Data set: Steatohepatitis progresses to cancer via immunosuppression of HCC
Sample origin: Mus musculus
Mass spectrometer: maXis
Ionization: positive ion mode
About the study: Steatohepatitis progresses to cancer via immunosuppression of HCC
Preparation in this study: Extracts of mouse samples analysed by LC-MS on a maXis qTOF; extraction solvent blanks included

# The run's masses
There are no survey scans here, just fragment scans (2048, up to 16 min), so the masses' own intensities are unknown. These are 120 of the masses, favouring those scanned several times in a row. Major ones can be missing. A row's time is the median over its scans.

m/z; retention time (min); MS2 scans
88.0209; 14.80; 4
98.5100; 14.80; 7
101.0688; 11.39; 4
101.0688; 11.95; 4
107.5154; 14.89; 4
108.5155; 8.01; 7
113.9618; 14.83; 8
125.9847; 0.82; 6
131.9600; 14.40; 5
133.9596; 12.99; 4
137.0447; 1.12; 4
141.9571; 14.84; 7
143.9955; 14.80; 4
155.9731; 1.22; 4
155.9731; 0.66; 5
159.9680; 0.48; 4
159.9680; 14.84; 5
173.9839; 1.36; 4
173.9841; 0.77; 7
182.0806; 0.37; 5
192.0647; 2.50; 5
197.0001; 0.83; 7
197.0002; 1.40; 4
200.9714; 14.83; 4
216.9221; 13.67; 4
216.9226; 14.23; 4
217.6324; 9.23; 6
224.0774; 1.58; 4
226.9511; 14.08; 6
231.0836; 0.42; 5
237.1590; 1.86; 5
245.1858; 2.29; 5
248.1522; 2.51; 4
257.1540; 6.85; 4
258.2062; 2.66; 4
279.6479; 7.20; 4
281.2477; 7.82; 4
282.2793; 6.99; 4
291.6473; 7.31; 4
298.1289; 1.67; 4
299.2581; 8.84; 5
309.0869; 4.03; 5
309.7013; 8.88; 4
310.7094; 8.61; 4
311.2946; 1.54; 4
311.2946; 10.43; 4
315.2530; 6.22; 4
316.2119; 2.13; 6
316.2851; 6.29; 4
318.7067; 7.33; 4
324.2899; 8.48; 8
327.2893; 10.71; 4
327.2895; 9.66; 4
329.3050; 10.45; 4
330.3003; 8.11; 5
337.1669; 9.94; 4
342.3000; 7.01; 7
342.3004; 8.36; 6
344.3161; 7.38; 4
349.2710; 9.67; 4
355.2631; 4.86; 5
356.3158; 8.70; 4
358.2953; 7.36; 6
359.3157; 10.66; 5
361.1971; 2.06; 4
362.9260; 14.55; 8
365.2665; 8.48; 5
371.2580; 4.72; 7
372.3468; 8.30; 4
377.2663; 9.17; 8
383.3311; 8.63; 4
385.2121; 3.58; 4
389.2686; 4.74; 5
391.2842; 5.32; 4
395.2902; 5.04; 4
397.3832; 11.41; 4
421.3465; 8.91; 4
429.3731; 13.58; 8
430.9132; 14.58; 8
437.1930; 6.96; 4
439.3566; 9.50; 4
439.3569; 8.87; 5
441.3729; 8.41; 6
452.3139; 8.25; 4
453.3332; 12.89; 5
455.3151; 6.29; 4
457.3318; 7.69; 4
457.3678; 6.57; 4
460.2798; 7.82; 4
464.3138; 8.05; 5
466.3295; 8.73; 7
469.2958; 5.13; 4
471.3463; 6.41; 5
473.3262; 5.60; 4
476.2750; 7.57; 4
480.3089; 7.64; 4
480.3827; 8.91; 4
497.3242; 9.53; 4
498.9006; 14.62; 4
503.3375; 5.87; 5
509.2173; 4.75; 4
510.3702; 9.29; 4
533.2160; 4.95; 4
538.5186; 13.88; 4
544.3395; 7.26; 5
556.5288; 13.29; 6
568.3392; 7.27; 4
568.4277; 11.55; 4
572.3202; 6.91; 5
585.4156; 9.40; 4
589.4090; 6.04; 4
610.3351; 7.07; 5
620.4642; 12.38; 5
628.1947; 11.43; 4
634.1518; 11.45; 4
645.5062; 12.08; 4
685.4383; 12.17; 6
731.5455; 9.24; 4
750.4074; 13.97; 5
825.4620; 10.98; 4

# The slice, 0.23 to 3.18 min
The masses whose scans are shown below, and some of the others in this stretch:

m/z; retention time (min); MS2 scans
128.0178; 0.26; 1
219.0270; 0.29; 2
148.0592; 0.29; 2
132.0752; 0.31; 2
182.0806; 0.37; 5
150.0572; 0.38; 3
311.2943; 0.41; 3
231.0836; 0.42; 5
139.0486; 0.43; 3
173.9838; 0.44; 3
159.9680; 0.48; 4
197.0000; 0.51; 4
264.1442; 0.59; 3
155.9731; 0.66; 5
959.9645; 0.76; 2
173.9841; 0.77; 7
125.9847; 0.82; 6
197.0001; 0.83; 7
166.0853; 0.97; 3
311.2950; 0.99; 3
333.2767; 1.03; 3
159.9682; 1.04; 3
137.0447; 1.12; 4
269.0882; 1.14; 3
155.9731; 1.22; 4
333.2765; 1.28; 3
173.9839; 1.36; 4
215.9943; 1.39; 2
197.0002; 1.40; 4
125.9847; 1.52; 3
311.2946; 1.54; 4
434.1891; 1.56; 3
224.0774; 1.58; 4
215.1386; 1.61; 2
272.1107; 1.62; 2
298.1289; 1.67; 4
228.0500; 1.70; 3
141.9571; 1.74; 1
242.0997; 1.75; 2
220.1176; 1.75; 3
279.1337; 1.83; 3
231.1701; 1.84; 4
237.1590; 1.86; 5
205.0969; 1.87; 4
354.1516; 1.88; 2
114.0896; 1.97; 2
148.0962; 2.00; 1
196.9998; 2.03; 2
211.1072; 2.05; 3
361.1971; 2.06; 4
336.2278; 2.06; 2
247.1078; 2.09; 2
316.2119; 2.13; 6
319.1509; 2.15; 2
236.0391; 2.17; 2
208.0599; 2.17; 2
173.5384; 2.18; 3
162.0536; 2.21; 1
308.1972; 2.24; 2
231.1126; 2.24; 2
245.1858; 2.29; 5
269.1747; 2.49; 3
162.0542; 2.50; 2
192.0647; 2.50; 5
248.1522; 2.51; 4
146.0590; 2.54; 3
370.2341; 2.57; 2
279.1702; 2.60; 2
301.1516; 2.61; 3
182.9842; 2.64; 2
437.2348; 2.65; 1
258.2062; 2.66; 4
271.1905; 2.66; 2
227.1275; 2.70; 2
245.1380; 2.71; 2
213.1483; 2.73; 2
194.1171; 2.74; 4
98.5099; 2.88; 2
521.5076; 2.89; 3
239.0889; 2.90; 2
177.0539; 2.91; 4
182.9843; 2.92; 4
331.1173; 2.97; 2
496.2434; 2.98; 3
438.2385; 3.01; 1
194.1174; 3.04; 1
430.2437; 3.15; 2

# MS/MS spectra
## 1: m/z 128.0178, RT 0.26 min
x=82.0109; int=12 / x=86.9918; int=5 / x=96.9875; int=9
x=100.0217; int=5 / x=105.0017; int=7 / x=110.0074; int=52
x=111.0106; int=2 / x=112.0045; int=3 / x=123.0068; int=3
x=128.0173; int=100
Ion formula probably C5H6NOS+. This spectrum alone may not be enough to confirm it. (p = 0.66).
Peaks: 100.0217 C4H6NS+ (loss of CO); 110.0074 C5H4NS+ (loss of H2O); 128.0173 C5H6NOS+ precursor
Possible structures for C5H5NOS [M+H]+ (probability): Pyrithione, On1ccccc1=S 0.24; 3-sulfanyl-1H-pyridin-2-one, O=c1[nH]cccc1S 0.03; not listed 0.73

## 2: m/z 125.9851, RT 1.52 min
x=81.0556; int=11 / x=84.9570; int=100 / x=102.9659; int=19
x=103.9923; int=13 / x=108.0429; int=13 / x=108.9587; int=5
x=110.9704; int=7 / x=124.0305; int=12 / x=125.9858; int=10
Likely calcium adduct ion: CaC3H4NO2+. (p = 0.89)

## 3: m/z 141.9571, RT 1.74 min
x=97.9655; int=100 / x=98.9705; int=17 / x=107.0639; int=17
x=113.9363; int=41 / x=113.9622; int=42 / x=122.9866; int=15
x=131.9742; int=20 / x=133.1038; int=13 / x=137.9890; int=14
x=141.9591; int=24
Likely inorganic or metal-containing ion. (p = 0.80)

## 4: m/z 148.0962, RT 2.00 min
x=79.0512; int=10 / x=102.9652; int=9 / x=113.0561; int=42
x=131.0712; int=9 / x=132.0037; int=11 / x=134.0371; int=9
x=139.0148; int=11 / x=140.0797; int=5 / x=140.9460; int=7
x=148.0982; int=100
Ion formula probably C6H14NO3+.

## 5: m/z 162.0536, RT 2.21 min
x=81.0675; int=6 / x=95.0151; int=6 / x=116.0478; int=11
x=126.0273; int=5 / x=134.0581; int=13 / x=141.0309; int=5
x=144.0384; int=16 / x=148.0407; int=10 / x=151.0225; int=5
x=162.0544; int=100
Composition C9H8NO2+; not identified further. A better scan would help confirm this.

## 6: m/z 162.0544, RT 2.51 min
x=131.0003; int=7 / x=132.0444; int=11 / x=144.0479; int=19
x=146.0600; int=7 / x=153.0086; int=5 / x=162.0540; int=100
Ion formula probably C9H8NO2+.

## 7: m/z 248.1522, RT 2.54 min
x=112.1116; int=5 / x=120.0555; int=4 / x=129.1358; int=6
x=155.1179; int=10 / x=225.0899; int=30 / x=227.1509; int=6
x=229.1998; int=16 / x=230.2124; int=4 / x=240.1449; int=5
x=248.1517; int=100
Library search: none. No formula scored well. Fragments with one fitting formula: 112.1116 C7H14N+.

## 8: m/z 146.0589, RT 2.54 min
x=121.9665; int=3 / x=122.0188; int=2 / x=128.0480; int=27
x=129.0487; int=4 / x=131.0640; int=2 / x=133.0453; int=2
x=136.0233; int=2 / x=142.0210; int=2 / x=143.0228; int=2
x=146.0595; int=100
Composition C9H8NO+; not identified further. A better scan would help confirm this. (p = 0.95).
Peaks: 128.0480 C9H6N+ (loss of H2O); 146.0595 C9H8NO+ precursor

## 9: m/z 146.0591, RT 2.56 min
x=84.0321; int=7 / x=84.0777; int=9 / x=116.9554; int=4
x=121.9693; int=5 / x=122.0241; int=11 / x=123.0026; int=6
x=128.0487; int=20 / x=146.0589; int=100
Ion formula probably C9H8NO+. May be an in-source fragment.

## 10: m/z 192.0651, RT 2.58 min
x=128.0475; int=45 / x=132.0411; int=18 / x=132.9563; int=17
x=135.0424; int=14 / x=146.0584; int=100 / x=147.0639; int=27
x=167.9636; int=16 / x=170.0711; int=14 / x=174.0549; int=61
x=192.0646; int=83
Likely formula C10H9NO3 ([M+H]+, ion C10H10NO3+). (p = 0.90).
Peaks: 135.0424 C8H7O2+ (loss of C2H3NO); 146.0584 C9H8NO+ (loss of CH2O2); 174.0549 C10H8NO2+ (loss of H2O); 192.0646 C10H10NO3+ precursor
Possible structures for C10H9NO3 [M+H]+ (probability): (2-oxo-2,3-dihydro-1H-indol-3-yl)acetic acid, O=C(O)CC1C(O)=Nc2ccccc21 0.26; 2-oxo-1,2,3,4-tetrahydroquinoline-4-carboxylic acid, O=C(O)C1CC(O)=Nc2ccccc21 0.03; not listed 0.71

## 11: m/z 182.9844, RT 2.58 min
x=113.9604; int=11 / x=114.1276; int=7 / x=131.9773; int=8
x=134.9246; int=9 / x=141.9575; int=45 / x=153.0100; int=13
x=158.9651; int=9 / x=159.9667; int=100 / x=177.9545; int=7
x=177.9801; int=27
Likely inorganic or metal-containing ion. (p = 0.80)

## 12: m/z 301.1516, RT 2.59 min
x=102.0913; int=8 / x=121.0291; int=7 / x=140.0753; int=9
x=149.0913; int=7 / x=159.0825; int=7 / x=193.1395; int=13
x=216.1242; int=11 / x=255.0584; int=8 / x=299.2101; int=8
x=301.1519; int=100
Composition C15H22N2NaO3+; not identified further. This ion alone may not settle the call.

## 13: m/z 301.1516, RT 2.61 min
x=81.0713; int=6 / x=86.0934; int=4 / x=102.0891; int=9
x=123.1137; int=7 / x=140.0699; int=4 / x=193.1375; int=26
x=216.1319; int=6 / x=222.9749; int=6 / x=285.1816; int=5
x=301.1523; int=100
Composition C15H22N2NaO3+; not identified further. This ion alone may not settle the call.

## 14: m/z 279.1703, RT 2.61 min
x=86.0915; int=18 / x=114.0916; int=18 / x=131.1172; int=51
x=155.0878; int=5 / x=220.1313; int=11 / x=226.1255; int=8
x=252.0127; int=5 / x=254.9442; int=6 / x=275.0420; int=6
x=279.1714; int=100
Ion formula probably C15H23N2O3+. (p = 0.59).
Peaks: 114.0916 C6H12NO+; 131.1172 C6H15N2O+; 220.1313 C13H18NO2+ (loss of C2H5NO); 279.1714 C15H23N2O3+ precursor
Possible structures for C15H22N2O3 [M+H]+ (probability): CC(=O)NCCCCNC(=O)CCc1ccc(O)cc1 (in silico) 0.11; not listed 0.89

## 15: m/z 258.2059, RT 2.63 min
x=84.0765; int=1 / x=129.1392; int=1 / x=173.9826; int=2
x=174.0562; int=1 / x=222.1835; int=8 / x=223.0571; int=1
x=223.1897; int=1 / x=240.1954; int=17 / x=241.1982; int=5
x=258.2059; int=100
Likely formula C14H27NO3 ([M+H]+, ion C14H28NO3+). (p = 0.80).
Peaks: 222.1835 C14H24NO+ (loss of 2 H2O); 240.1954 C14H26NO2+ (loss of H2O); 258.2059 C14H28NO3+ precursor

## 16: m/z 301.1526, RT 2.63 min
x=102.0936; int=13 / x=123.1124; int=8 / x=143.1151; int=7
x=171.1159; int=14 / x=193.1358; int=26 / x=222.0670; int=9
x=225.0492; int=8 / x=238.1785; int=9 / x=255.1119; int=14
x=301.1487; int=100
Composition C15H22N2NaO3+; not identified further. This ion alone may not settle the call.

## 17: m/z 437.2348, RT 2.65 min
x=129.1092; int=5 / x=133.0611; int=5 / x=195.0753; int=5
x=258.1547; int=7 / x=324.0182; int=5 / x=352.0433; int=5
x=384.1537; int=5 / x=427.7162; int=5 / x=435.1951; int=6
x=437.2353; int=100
Ion formula probably C18H38NaO10+. This ion alone may not settle the call.

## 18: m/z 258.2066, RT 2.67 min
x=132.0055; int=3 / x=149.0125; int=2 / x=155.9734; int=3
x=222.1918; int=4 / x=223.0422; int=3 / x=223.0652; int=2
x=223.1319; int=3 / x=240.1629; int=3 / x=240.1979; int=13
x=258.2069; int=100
Ion formula probably C14H28NO3+.

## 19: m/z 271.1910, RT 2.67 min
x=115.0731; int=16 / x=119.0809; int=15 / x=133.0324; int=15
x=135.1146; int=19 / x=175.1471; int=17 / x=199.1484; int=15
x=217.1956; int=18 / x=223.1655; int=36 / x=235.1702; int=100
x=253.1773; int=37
Likely formula C15H26O4 ([M+H]+, ion C15H27O4+).

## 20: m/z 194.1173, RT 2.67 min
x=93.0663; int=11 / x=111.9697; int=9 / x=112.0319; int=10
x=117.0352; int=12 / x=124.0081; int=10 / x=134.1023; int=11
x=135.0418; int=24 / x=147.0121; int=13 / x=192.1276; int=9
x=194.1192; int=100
Ion formula probably C11H16NO2+. A better scan would help confirm this.

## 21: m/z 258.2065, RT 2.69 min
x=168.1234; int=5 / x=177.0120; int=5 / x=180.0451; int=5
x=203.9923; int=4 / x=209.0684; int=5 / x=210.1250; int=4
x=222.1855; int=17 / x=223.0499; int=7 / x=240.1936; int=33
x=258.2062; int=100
Ion formula probably C14H28NO3+.

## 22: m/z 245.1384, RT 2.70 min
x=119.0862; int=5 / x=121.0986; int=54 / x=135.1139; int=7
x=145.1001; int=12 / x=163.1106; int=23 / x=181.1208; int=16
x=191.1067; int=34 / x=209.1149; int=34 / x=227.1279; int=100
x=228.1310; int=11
Likely formula C12H20O5 ([M+H]+, ion C12H21O5+). (p = 0.94).
Peaks: 119.0862 C9H11+; 145.1001 C11H13+; 163.1106 C11H15O+; 181.1208 C11H17O2+ (loss of CH2O2 + H2O); 191.1067 C12H15O2+ (loss of 3 H2O); 209.1149 C12H17O3+ (loss of 2 H2O); 227.1279 C12H19O4+ (loss of H2O)

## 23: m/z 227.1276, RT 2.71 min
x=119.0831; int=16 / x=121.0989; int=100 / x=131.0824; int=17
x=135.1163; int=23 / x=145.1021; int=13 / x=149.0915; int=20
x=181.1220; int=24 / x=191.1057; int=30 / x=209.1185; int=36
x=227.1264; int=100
Comes out with scan 22, and the two masses fit one molecule, C12H20O5, as [M+H]+ there and [M+H-H2O]+ here. The ion is then C12H19O4+.

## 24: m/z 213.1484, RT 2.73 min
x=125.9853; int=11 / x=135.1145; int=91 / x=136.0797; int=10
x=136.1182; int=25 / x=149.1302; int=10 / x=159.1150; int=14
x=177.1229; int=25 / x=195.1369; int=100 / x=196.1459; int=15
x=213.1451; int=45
Composition C12H21O3+; not identified further. A better scan would help confirm this.

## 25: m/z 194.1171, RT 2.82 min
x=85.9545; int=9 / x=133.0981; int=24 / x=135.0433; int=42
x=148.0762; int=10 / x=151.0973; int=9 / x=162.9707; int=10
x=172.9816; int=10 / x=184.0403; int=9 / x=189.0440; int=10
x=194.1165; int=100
Composition C11H16NO2+; not identified further. A better scan would help confirm this.

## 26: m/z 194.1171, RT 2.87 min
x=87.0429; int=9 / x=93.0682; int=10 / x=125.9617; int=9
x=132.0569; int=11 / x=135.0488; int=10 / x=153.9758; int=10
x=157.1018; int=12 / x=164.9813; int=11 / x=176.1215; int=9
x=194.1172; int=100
Ion formula probably C11H16NO2+.

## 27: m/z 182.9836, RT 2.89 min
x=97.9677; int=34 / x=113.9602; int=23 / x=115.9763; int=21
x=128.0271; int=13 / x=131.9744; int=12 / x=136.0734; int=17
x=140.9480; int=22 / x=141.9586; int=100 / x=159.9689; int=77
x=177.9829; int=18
Likely inorganic or metal-containing ion. (p = 0.80)

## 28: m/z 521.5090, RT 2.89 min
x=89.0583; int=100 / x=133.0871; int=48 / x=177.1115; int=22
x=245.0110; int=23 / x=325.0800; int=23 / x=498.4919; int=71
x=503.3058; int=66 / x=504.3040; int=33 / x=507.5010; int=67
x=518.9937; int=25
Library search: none. No formula scored well. Fragments with one fitting formula: 89.0583 C4H9O2+.

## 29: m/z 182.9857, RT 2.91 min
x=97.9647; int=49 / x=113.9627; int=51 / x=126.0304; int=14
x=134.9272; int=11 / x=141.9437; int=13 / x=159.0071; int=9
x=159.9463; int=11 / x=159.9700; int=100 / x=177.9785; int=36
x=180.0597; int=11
Likely inorganic or metal-containing ion. A better scan would help confirm this. (p = 0.76)

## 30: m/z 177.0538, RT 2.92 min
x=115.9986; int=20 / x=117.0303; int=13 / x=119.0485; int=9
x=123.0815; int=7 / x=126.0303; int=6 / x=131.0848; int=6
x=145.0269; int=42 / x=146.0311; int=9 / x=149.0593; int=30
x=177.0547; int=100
Ion formula probably C10H9O3+.

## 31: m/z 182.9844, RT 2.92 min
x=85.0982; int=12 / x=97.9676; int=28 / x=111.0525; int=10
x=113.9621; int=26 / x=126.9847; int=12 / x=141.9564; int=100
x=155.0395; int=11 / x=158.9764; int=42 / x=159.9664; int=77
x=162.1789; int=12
Likely inorganic or metal-containing ion. A better scan would help confirm this. (p = 0.78)

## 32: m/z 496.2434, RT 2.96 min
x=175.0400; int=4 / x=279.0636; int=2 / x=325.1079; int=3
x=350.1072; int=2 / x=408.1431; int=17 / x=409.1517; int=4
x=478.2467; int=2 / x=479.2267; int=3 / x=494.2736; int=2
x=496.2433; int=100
Ion formula probably C25H35N3NaO6+. This ion alone may not settle the call. (p = 0.83).
Peaks: 175.0400 C10H7O3+; 325.1079 C19H17O5+; 350.1072 C17H17N3NaO4+; 408.1431 C21H23NNaO6+ (loss of C4H12N2); 496.2433 C25H35N3NaO6+ precursor

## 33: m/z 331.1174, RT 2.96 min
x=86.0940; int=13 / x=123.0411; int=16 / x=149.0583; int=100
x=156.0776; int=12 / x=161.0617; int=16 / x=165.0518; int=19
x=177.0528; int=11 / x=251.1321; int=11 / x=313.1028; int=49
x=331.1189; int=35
Ion formula probably C18H19O6+.

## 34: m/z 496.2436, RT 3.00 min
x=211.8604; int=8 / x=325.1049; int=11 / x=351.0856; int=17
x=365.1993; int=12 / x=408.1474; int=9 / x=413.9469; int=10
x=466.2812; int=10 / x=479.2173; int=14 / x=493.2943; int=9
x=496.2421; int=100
Ion formula probably C25H35N3NaO6+. This ion alone may not settle the call.

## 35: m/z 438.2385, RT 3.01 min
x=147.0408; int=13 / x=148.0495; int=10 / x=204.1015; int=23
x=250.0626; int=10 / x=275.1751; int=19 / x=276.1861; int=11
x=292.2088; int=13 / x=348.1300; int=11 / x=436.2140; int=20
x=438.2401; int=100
Composition C25H32N3O4+; not identified further. A better scan would help confirm this.

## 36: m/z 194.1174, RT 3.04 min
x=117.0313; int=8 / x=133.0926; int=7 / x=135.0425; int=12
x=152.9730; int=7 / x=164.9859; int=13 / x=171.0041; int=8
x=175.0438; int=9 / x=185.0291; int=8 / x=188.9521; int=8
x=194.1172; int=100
Ion formula probably C11H16NO2+. A better scan would help confirm this.

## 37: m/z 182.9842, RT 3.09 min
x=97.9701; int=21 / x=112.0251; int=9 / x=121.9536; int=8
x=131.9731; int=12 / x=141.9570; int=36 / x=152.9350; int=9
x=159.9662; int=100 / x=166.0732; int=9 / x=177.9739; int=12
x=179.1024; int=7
Likely inorganic or metal-containing ion. A better scan would help confirm this. (p = 0.78)

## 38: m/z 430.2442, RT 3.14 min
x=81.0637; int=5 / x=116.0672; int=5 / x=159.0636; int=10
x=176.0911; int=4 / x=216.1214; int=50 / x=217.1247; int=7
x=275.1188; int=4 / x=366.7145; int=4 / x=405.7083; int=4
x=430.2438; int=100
[M+H]+ of C21H35NO8; best candidate, uncertain: COC(=O)CCC(=O)OCCN1C(C)(C)CC(OC(=O)CCC(=O)OC)CC1(C)C. (p = 0.62). Class: Carboxylic acids and derivatives. A better scan would help confirm this.
Peaks: 159.0636 C7H11O4+; 176.0911 C7H14NO4+; 216.1214 C10H18NO4+; 430.2438 C21H36NO8+ precursor
Possible structures for C21H35NO8 [M+H]+ (probability): COC(=O)CCC(=O)OCCN1C(C)(C)CC(OC(=O)CCC(=O)OC)CC1(C)C 0.62; not listed 0.38

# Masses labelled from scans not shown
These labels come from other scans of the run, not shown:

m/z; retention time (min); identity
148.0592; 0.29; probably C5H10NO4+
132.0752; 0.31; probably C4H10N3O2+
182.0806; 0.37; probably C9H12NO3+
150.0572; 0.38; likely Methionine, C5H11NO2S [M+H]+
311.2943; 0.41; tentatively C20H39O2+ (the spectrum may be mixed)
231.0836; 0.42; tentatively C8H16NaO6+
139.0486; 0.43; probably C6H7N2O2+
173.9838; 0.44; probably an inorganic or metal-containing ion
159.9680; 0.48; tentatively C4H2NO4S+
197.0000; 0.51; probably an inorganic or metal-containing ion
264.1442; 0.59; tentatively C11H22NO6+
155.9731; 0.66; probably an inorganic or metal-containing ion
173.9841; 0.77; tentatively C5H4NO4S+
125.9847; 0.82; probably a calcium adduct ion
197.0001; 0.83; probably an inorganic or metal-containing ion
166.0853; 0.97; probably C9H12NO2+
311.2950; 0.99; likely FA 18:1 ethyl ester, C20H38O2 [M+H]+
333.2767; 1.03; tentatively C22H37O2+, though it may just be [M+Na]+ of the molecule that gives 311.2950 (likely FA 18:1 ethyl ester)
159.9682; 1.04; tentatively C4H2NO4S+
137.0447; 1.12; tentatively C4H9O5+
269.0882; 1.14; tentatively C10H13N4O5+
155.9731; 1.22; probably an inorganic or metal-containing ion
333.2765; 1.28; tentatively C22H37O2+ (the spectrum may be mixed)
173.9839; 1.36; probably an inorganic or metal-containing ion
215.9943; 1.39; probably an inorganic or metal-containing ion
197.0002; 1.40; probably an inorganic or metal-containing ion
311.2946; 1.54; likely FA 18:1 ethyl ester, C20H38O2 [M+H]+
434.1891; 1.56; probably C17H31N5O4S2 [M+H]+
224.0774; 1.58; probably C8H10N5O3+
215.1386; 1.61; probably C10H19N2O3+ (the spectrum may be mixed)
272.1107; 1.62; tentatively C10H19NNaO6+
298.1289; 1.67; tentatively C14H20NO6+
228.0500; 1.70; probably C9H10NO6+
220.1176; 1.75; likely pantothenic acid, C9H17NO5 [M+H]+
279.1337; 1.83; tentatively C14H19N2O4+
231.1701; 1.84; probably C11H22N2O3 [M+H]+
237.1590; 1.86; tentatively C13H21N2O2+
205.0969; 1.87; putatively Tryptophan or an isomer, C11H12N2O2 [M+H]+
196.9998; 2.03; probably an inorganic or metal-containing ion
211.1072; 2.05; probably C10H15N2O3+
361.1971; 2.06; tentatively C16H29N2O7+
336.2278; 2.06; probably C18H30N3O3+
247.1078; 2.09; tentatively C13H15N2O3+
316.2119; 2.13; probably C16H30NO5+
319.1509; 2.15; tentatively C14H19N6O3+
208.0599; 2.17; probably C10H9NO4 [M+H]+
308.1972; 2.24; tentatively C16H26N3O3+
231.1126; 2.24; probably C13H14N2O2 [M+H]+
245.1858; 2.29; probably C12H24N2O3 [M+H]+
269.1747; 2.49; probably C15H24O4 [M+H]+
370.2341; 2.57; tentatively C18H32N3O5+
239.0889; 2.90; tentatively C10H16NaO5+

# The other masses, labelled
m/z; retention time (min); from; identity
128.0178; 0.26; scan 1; tentatively C5H6NOS+
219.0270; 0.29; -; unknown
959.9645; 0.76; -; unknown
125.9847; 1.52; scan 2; probably a calcium adduct ion
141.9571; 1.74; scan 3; probably an inorganic or metal-containing ion
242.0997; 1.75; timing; probably [M+Na]+ of the molecule that gives 220.1176 (likely pantothenic acid)
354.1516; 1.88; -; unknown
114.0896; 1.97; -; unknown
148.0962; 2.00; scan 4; tentatively C6H14NO3+
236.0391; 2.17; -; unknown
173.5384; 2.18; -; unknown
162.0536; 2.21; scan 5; probably C9H8NO2+
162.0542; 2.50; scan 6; tentatively C9H8NO2+
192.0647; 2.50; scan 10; probably C10H9NO3 [M+H]+
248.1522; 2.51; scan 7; unknown
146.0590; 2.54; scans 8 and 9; probably C9H8NO+
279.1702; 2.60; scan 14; tentatively C15H23N2O3+
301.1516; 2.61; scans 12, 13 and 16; probably C15H22N2NaO3+
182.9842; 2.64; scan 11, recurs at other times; probably an inorganic or metal-containing ion (perhaps background, or a peak's tail)
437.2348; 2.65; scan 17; tentatively C18H38NaO10+
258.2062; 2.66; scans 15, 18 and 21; probably C14H27NO3 [M+H]+
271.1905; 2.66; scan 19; probably C15H26O4 [M+H]+
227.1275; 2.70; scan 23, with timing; probably [M+H-H2O]+ of the molecule that gives 245.1380 (C12H20O5)
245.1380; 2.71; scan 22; probably C12H20O5 [M+H]+
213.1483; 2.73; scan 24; probably C12H21O3+
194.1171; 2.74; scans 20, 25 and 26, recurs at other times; tentatively C11H16NO2+ (perhaps background, or a peak's tail)
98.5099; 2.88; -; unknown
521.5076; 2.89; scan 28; unknown
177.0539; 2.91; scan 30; tentatively C10H9O3+
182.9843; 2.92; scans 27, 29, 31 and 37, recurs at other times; probably an inorganic or metal-containing ion (perhaps background, or a peak's tail)
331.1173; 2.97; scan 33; tentatively C18H19O6+
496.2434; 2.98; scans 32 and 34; tentatively C25H35N3NaO6+
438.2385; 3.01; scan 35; probably C25H32N3O4+
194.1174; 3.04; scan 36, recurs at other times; tentatively C11H16NO2+ (perhaps background, or a peak's tail)
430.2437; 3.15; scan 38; tentatively COC(=O)CCC(=O)OCCN1C(C)(C)CC(OC(=O)CCC(=O)OC)CC1(C)C, C21H35NO8 [M+H]+, usually a lab contaminant

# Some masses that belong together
- At 1.75 min, 2 masses probably come from one molecule, likely pantothenic acid (C9H17NO5): 220.1176 [M+H]+ and 242.0997 [M+Na]+.
- At 2.71 min, 2 masses probably come from one molecule, C12H20O5: 245.1380 [M+H]+ and 227.1275 [M+H-H2O]+.